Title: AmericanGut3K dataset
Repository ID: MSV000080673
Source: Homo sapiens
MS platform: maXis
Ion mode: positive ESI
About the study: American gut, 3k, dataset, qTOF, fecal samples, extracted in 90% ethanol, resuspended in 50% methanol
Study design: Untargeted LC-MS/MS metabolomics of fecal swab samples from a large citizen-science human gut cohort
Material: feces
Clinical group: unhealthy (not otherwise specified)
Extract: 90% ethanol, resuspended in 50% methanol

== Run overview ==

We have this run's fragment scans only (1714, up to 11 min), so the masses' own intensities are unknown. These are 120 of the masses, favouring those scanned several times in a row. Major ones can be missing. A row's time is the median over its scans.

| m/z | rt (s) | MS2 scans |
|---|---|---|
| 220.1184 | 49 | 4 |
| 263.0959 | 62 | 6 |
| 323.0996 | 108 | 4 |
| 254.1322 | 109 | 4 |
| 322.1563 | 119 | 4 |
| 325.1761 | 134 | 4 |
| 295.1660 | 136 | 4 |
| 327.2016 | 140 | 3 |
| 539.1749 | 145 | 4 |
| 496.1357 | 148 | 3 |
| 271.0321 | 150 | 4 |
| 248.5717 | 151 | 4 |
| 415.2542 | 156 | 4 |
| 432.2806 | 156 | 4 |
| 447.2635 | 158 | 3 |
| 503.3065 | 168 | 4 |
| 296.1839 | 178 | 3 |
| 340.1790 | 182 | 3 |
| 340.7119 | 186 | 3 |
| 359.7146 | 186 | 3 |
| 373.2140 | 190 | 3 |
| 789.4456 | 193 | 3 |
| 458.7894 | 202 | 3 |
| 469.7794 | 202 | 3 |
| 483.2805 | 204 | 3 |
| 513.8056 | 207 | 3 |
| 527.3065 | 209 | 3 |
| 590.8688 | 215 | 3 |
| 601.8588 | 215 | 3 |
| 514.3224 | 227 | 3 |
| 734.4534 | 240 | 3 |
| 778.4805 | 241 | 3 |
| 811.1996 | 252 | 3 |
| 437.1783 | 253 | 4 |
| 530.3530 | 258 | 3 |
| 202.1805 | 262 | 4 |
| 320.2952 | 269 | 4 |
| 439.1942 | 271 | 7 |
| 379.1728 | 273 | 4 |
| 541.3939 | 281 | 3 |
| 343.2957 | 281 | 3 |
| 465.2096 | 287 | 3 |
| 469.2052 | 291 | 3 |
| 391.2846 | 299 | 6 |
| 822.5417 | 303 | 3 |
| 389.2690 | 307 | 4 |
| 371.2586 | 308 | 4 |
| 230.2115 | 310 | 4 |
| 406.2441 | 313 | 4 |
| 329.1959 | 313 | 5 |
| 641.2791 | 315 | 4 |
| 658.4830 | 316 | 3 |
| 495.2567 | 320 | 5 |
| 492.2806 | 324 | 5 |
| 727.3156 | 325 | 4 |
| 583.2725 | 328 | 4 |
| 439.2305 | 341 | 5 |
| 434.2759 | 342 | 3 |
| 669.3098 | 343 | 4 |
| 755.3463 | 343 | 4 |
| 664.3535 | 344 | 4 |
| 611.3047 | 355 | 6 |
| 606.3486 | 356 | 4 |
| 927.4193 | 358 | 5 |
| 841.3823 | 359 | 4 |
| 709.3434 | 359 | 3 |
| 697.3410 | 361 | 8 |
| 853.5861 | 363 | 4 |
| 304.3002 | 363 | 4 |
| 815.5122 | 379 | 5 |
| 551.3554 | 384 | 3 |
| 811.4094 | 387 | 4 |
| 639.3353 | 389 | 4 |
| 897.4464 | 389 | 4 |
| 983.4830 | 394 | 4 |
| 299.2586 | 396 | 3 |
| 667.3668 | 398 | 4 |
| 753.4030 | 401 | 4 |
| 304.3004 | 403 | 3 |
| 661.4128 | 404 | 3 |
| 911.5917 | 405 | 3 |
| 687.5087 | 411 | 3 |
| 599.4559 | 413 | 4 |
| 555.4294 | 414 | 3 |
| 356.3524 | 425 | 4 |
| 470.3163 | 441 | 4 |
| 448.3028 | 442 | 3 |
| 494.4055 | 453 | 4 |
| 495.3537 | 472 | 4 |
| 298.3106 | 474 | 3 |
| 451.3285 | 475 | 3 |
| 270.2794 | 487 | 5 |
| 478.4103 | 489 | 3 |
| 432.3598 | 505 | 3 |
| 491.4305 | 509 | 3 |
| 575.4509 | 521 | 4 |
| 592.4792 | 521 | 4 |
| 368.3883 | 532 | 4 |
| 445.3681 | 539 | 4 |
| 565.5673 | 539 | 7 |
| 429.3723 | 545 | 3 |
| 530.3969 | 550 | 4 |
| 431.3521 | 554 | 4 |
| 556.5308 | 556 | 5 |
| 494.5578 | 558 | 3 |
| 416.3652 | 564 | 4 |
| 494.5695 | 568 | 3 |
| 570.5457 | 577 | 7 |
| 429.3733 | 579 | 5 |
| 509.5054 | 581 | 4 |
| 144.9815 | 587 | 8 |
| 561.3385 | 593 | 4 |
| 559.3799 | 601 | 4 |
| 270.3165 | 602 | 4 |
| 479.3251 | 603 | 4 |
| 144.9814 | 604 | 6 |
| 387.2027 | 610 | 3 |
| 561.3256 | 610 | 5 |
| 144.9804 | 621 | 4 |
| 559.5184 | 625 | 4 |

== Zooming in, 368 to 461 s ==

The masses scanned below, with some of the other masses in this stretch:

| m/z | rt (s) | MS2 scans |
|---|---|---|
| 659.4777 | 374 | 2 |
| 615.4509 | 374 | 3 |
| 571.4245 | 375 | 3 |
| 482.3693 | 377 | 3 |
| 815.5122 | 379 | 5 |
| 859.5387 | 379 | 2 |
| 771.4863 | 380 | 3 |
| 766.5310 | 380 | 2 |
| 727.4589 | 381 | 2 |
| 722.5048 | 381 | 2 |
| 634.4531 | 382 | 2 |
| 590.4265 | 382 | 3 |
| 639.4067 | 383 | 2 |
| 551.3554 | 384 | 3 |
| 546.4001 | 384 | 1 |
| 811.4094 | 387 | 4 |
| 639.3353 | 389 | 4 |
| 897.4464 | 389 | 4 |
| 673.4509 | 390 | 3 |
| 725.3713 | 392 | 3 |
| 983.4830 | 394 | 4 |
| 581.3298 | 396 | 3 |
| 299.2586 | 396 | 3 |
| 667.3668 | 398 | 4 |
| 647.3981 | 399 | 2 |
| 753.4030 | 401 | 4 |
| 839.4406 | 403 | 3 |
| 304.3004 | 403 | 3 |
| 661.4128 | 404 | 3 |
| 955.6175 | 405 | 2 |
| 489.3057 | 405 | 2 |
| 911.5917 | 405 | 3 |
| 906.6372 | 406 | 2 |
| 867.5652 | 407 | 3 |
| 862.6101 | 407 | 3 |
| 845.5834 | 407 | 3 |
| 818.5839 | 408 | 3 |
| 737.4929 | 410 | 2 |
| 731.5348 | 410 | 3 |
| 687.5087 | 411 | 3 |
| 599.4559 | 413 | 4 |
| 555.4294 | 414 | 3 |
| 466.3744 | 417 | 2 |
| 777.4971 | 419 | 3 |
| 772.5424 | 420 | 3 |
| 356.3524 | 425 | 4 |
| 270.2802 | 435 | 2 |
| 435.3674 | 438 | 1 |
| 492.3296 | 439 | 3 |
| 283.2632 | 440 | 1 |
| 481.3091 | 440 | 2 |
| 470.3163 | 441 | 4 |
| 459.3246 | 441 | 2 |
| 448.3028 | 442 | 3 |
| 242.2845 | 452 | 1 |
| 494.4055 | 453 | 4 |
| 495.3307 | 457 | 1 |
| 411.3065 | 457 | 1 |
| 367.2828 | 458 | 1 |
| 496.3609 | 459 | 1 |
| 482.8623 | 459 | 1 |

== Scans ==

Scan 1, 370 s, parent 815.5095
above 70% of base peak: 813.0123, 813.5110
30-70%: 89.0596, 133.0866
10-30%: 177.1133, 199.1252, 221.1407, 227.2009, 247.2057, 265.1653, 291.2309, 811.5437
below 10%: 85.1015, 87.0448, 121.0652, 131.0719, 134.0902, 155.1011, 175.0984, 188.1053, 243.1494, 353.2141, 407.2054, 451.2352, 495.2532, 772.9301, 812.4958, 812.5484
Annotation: Small ions: 89.0596 C4H9O2+, 87.0448 C4H7O2+, 85.1015 C6H13+. Commonly read as 89.0596 (polyethylene glycol unit), though other structures fit.

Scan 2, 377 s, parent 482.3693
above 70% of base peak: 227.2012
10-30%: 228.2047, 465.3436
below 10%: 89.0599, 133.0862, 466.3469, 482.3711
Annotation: Likely CCCCCCCCCCCC(=O)OCCOCCOCCOCCOCCOCCO or a close isomer (C24H48O8, [M+NH4]+).
Peaks: 227.2012: C14H27O2+; 465.3436: C24H49O8+ (NH3 lost); 482.3711: precursor

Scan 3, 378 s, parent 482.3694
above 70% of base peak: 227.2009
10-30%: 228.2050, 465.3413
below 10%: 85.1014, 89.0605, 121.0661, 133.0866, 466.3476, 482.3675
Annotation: Likely CCCCCCCCCCCC(=O)OCCOCCOCCOCCOCCOCCO or a close isomer (C24H48O8, [M+NH4]+).
Peaks: 227.2009: C14H27O2+; 465.3413: C24H49O8+ (NH3 lost); 482.3675: precursor

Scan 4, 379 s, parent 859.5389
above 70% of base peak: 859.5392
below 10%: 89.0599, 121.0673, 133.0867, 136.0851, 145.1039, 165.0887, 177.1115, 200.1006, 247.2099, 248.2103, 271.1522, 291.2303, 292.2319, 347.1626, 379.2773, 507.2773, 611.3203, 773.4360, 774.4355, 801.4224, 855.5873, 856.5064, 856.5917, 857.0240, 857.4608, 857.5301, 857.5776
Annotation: Ion formula probably C43H80NaO15+.

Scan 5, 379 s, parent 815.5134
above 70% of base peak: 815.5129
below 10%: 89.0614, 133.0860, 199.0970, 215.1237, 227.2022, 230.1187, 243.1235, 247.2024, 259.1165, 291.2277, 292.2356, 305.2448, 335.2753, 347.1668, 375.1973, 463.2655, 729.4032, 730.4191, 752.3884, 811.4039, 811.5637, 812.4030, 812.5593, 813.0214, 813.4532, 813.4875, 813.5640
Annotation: Ion formula probably C41H76NaO14+. This ion alone may not settle the call.

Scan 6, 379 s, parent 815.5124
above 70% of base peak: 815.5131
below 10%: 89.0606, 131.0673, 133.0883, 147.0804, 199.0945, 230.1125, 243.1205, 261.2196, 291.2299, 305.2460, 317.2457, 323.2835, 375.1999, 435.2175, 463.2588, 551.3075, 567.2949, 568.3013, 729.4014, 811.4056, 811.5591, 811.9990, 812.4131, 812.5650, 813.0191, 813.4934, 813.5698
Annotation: Ion formula probably C41H76NaO14+. This ion alone may not settle the call.

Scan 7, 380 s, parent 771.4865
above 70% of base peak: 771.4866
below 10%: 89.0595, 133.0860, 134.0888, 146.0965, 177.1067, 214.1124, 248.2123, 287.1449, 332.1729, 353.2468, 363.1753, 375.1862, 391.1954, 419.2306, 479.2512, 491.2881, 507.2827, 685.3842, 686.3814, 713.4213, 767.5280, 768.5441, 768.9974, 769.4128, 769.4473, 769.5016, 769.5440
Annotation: Ion formula probably C39H72NaO13+. This scan alone may not settle the call.

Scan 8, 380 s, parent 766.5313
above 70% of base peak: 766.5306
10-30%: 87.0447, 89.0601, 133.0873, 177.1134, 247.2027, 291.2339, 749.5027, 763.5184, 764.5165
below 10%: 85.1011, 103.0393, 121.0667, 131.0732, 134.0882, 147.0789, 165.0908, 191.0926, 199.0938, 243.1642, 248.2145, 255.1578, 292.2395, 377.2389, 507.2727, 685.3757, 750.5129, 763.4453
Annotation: Ion formula probably C39H76NO13+.

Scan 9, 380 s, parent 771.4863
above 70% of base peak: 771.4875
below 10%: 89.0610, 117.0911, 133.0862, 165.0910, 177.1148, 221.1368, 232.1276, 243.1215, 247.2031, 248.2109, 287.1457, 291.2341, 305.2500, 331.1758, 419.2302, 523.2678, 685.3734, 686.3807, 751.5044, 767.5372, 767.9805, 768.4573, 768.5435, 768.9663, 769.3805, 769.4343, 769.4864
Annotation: Ion formula probably C39H72NaO13+.

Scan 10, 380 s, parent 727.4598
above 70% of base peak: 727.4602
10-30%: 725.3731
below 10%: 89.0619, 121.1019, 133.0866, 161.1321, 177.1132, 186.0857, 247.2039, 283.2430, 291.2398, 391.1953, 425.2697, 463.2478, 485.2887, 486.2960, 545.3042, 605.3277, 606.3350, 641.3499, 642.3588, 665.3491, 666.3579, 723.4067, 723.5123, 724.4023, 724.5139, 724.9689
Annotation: Composition C37H68NaO12+; not identified further. This ion alone may not settle the call.

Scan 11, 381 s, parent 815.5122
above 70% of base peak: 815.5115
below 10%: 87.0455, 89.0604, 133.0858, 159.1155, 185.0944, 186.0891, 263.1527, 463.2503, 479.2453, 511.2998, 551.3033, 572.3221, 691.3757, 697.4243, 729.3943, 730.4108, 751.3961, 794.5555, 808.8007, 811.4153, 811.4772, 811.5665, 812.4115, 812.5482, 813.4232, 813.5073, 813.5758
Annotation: Ion formula probably C41H76NaO14+. This ion alone may not settle the call.

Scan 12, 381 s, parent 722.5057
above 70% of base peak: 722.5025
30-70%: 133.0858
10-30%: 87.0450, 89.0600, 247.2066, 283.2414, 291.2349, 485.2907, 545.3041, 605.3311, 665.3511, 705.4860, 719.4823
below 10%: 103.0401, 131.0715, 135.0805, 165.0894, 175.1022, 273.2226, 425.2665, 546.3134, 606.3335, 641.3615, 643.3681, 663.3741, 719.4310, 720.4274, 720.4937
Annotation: Tentatively CCCCCCCCCc1ccc(OCCOCCOCCOCCOCCOCCOCCOCCOCCOCCOCCO)cc1 (C37H68O12, [M+NH4]+).

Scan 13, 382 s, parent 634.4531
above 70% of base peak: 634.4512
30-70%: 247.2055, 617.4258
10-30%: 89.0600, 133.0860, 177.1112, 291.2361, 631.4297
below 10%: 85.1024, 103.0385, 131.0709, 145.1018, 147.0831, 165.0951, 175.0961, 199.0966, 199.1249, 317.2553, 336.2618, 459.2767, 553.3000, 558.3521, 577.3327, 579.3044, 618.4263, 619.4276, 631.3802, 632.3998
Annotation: Tentatively Nonoxynol-9, CCCCCCCCCc1ccc(OCCOCCOCCOCCOCCOCCOCCOCCOCCO)cc1 (C33H60O10, [M+NH4]+).
Candidates for C33H60O10 [M+NH4]+, with the chance of each: Nonoxynol-9, CCCCCCCCCc1ccc(OCCOCCOCCOCCOCCOCCOCCOCCOCCO)cc1 64%; CCC(C)CC(C)(CC)c1ccc(OCCOCCOCCOCCOCCOCCOCCOCCOCCO)cc1 5%; CCC(C)CCC(CC)c1ccc(OCCOCCOCCOCCOCCOCCOCCOCCOCCO)cc1 5%; CCCCCCC(C)(C)c1ccc(OCCOCCOCCOCCOCCOCCOCCOCCOCCO)cc1 3%; something else 23%
Peaks: 89.0600: C4H9O2+; 103.0385: C4H7O3+; 131.0709: C6H11O3+; 145.1018: C11H13+; 175.0961: C8H15O4+; 177.1112: C8H17O4+; 199.0966: C10H15O4+; 247.2055: C17H27O+; 617.4258: C33H61O10+ (NH3 lost)

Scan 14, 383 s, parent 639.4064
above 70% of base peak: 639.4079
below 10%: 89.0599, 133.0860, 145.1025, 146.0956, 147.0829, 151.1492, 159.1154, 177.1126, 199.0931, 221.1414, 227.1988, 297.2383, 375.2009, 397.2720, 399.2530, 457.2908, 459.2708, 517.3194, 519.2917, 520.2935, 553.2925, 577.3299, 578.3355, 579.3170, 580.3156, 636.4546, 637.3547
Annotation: Comes out with scan 13, and together they fit one molecule, C33H60O10, as [M+NH4]+ there and [M+Na]+ here. That would make the ion C33H60NaO10+.

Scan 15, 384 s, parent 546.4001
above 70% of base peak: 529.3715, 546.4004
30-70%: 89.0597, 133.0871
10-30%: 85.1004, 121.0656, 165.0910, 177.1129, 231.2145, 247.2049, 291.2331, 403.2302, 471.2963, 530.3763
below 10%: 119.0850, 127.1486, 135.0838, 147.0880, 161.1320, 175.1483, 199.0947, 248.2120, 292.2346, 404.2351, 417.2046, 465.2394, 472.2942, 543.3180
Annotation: Likely formula C29H52O8 ([M+NH4]+, ion C29H56NO8+).
Candidates for C29H52O8 [M+NH4]+, with the chance of each: CCCCCCC(C)(C)c1ccc(OCCOCCOCCOCCOCCOCCOCCO)cc1 21%; CCCCCCCCCc1ccc(OCCOCCOCCOCCOCCOCCOCCO)cc1 12%; something else 67%
Peaks: 85.1004: C6H13+; 119.0850: C9H11+; 127.1486: C9H19+; 161.1320: C12H17+; 165.0910: C10H13O2+; 175.1483: C13H19+; 247.2049: C17H27O+; 291.2331: C19H31O2+; 403.2302: C20H35O8+ (C9H21N lost); 529.3715: C29H53O8+ (NH3 lost); 546.4004: precursor

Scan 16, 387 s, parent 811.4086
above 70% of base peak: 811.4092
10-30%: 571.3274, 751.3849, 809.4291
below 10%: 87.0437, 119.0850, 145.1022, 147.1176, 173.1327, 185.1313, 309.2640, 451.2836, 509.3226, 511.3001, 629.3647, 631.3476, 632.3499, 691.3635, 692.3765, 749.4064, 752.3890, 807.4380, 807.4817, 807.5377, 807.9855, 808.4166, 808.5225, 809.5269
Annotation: Ion formula probably C41H63O16+. This scan alone may not settle the call.

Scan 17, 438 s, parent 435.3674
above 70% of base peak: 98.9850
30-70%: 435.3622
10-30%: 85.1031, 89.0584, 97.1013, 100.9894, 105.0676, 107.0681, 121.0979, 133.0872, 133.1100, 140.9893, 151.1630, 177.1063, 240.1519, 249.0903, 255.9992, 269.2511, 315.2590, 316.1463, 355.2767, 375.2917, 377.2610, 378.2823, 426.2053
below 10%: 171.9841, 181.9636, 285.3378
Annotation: Composition C24H51O6+; not identified further. This scan alone may not settle the call. Some main peaks are unassigned, so the spectrum may be mixed.

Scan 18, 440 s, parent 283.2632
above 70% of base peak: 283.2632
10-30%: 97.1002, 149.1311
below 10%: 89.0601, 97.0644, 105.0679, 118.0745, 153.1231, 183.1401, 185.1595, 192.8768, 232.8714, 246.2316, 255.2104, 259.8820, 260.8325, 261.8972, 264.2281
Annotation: Ion formula probably C18H35O2+.

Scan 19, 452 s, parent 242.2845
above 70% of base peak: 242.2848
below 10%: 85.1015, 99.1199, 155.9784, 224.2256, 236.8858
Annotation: Composition C16H36N+; not identified further.

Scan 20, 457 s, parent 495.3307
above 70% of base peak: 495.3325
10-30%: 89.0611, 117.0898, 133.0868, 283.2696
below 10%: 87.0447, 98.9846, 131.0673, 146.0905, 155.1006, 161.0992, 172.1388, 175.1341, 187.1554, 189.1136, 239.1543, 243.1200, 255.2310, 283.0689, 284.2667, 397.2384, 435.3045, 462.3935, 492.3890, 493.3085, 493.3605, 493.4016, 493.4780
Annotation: Ion formula probably C28H47O7+. This scan alone may not settle the call.

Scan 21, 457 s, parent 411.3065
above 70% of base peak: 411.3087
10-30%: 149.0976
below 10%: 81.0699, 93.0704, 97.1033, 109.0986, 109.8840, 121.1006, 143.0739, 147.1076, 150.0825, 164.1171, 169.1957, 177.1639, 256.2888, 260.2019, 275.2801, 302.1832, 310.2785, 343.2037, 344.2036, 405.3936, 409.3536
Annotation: Ion formula probably C22H44NaO5+. This ion alone may not settle the call.

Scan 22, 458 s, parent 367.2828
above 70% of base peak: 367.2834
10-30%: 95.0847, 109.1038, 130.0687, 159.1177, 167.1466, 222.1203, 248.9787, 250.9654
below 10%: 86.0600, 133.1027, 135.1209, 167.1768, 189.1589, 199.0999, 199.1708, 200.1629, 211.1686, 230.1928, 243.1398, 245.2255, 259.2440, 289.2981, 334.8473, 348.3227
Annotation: Ion formula probably C22H39O4+. This scan alone may not settle the call.

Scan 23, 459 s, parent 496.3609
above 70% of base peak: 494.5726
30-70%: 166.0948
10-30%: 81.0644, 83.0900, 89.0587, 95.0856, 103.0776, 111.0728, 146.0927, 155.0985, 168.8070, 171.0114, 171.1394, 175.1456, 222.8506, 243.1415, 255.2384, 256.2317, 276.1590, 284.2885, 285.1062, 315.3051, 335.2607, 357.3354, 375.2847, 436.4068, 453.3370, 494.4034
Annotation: Ion formula probably C28H50NO6+. This scan alone may not settle the call.

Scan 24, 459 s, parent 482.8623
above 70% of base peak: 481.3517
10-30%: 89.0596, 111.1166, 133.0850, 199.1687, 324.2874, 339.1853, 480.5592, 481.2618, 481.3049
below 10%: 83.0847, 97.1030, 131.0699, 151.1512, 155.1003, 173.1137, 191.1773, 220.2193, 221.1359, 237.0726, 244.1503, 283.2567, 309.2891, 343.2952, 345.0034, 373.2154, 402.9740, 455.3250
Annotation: Small ions: 111.1166 C8H15+, 89.0596 C4H9O2+, 83.0847 C6H11+.

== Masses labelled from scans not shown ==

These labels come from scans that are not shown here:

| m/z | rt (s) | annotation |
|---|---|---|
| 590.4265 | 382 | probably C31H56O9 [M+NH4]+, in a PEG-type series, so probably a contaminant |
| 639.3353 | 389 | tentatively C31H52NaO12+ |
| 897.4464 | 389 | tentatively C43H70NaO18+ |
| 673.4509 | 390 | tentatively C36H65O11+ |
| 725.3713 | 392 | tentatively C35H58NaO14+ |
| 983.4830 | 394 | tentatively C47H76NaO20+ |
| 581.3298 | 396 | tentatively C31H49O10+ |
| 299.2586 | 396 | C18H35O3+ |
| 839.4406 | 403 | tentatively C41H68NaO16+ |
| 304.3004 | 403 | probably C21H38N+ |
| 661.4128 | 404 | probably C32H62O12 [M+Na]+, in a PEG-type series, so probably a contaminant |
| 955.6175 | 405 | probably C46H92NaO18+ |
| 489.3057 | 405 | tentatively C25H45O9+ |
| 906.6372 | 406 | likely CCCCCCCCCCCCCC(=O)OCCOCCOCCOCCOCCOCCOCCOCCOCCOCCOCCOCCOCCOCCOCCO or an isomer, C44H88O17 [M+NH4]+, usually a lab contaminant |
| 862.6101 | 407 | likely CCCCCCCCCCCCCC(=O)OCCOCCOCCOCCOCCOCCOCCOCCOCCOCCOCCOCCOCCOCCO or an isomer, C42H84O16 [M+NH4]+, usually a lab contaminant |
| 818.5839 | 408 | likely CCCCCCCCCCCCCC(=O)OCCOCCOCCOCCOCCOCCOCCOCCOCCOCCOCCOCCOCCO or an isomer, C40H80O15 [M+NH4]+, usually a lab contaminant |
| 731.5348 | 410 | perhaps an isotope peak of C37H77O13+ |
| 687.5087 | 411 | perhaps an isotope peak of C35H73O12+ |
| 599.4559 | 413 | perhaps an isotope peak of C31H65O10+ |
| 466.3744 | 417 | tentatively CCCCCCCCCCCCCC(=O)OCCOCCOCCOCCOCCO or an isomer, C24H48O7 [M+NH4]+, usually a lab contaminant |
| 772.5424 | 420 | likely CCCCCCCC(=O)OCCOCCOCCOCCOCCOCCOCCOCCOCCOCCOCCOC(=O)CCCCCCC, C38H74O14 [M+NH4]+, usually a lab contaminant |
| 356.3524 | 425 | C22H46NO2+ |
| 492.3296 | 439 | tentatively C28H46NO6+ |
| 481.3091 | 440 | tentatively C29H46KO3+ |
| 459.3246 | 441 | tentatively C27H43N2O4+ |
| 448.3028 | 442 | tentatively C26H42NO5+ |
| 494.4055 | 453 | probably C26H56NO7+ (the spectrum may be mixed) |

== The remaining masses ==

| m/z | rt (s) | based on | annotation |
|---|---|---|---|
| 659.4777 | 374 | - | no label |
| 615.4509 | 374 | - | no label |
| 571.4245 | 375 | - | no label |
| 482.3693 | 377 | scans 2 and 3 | likely CCCCCCCCCCCC(=O)OCCOCCOCCOCCOCCOCCO or an isomer, C24H48O8 [M+NH4]+, usually a lab contaminant |
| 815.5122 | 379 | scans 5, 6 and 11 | tentatively C41H76NaO14+, in a PEG-type series, so probably a contaminant |
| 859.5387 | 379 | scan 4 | tentatively C43H80NaO15+, in a PEG-type series, so probably a contaminant |
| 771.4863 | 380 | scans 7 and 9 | tentatively C39H72NaO13+, in a PEG-type series, so probably a contaminant |
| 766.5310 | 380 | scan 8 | tentatively C39H76NO13+, in a PEG-type series, so probably a contaminant |
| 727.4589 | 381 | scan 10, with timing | probably [M+Na]+ of the molecule that gives 722.5048 (C37H68O12), usually a lab contaminant |
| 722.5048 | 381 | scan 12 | tentatively CCCCCCCCCc1ccc(OCCOCCOCCOCCOCCOCCOCCOCCOCCOCCOCCO)cc1, C37H68O12 [M+NH4]+, usually a lab contaminant |
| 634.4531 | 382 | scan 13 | tentatively Nonoxynol-9, C33H60O10 [M+NH4]+, usually a lab contaminant |
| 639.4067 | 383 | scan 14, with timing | probably [M+Na]+ of the molecule that gives 634.4531 (tentatively Nonoxynol-9), usually a lab contaminant |
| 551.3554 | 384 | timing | probably [M+Na]+ of the molecule that gives 546.4001 (C29H52O8), in a PEG-type series, so probably a contaminant |
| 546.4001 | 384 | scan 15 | probably C29H52O8 [M+NH4]+, in a PEG-type series, so probably a contaminant |
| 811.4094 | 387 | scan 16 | tentatively C41H63O16+ |
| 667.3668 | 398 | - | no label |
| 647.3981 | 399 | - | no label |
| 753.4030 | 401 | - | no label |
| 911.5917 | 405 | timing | probably [M+Na]+ of the molecule that gives 906.6372 (C44H88O17), usually a lab contaminant |
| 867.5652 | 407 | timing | probably [M+Na]+ of the molecule that gives 862.6101 (C42H84O16), usually a lab contaminant |
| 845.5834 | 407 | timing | probably [M+H]+ of the molecule that gives 862.6101 (C42H84O16), usually a lab contaminant |
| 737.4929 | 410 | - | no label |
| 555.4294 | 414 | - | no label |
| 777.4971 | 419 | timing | probably [M+Na]+ of the molecule that gives 772.5424 (C38H74O14), usually a lab contaminant |
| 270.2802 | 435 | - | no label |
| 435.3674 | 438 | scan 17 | probably C24H51O6+ (the spectrum may be mixed) |
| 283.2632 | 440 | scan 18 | tentatively C18H35O2+ |
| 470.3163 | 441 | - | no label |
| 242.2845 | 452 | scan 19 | probably C16H36N+ |
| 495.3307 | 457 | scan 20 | tentatively C28H47O7+ |
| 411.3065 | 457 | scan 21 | tentatively C22H44NaO5+ |
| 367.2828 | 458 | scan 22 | tentatively C22H39O4+ |
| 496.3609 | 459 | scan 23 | tentatively C28H50NO6+ |
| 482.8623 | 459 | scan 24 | no label |

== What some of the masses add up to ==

- At 381 s, 2 masses probably come from one molecule, tentatively CCCCCCCCCc1ccc(OCCOCCOCCOCCOCCOCCOCCOCCOCCOCCOCCO)cc1 (C37H68O12), usually a lab contaminant: 722.5048 [M+NH4]+ and 727.4589 [M+Na]+.
- At 382 s, 2 masses probably come from one molecule, tentatively Nonoxynol-9 (C33H60O10), usually a lab contaminant: 634.4531 [M+NH4]+ and 639.4067 [M+Na]+.
- At 384 s, 2 masses probably come from one molecule, C29H52O8, in a PEG-type series, so probably a contaminant: 546.4001 [M+NH4]+ and 551.3554 [M+Na]+.
- At 406 s, 2 masses probably come from one molecule, likely CCCCCCCCCCCCCC(=O)OCCOCCOCCOCCOCCOCCOCCOCCOCCOCCOCCOCCOCCOCCOCCO or an isomer (C44H88O17), usually a lab contaminant: 906.6372 [M+NH4]+ and 911.5917 [M+Na]+.
- At 407 s, 3 masses probably come from one molecule, likely CCCCCCCCCCCCCC(=O)OCCOCCOCCOCCOCCOCCOCCOCCOCCOCCOCCOCCOCCOCCO or an isomer (C42H84O16), usually a lab contaminant: 862.6101 [M+NH4]+, 845.5834 [M+H]+ and 867.5652 [M+Na]+.
- At 420 s, 2 masses probably come from one molecule, likely CCCCCCCC(=O)OCCOCCOCCOCCOCCOCCOCCOCCOCCOCCOCCOC(=O)CCCCCCC (C38H74O14), usually a lab contaminant: 772.5424 [M+NH4]+ and 777.4971 [M+Na]+.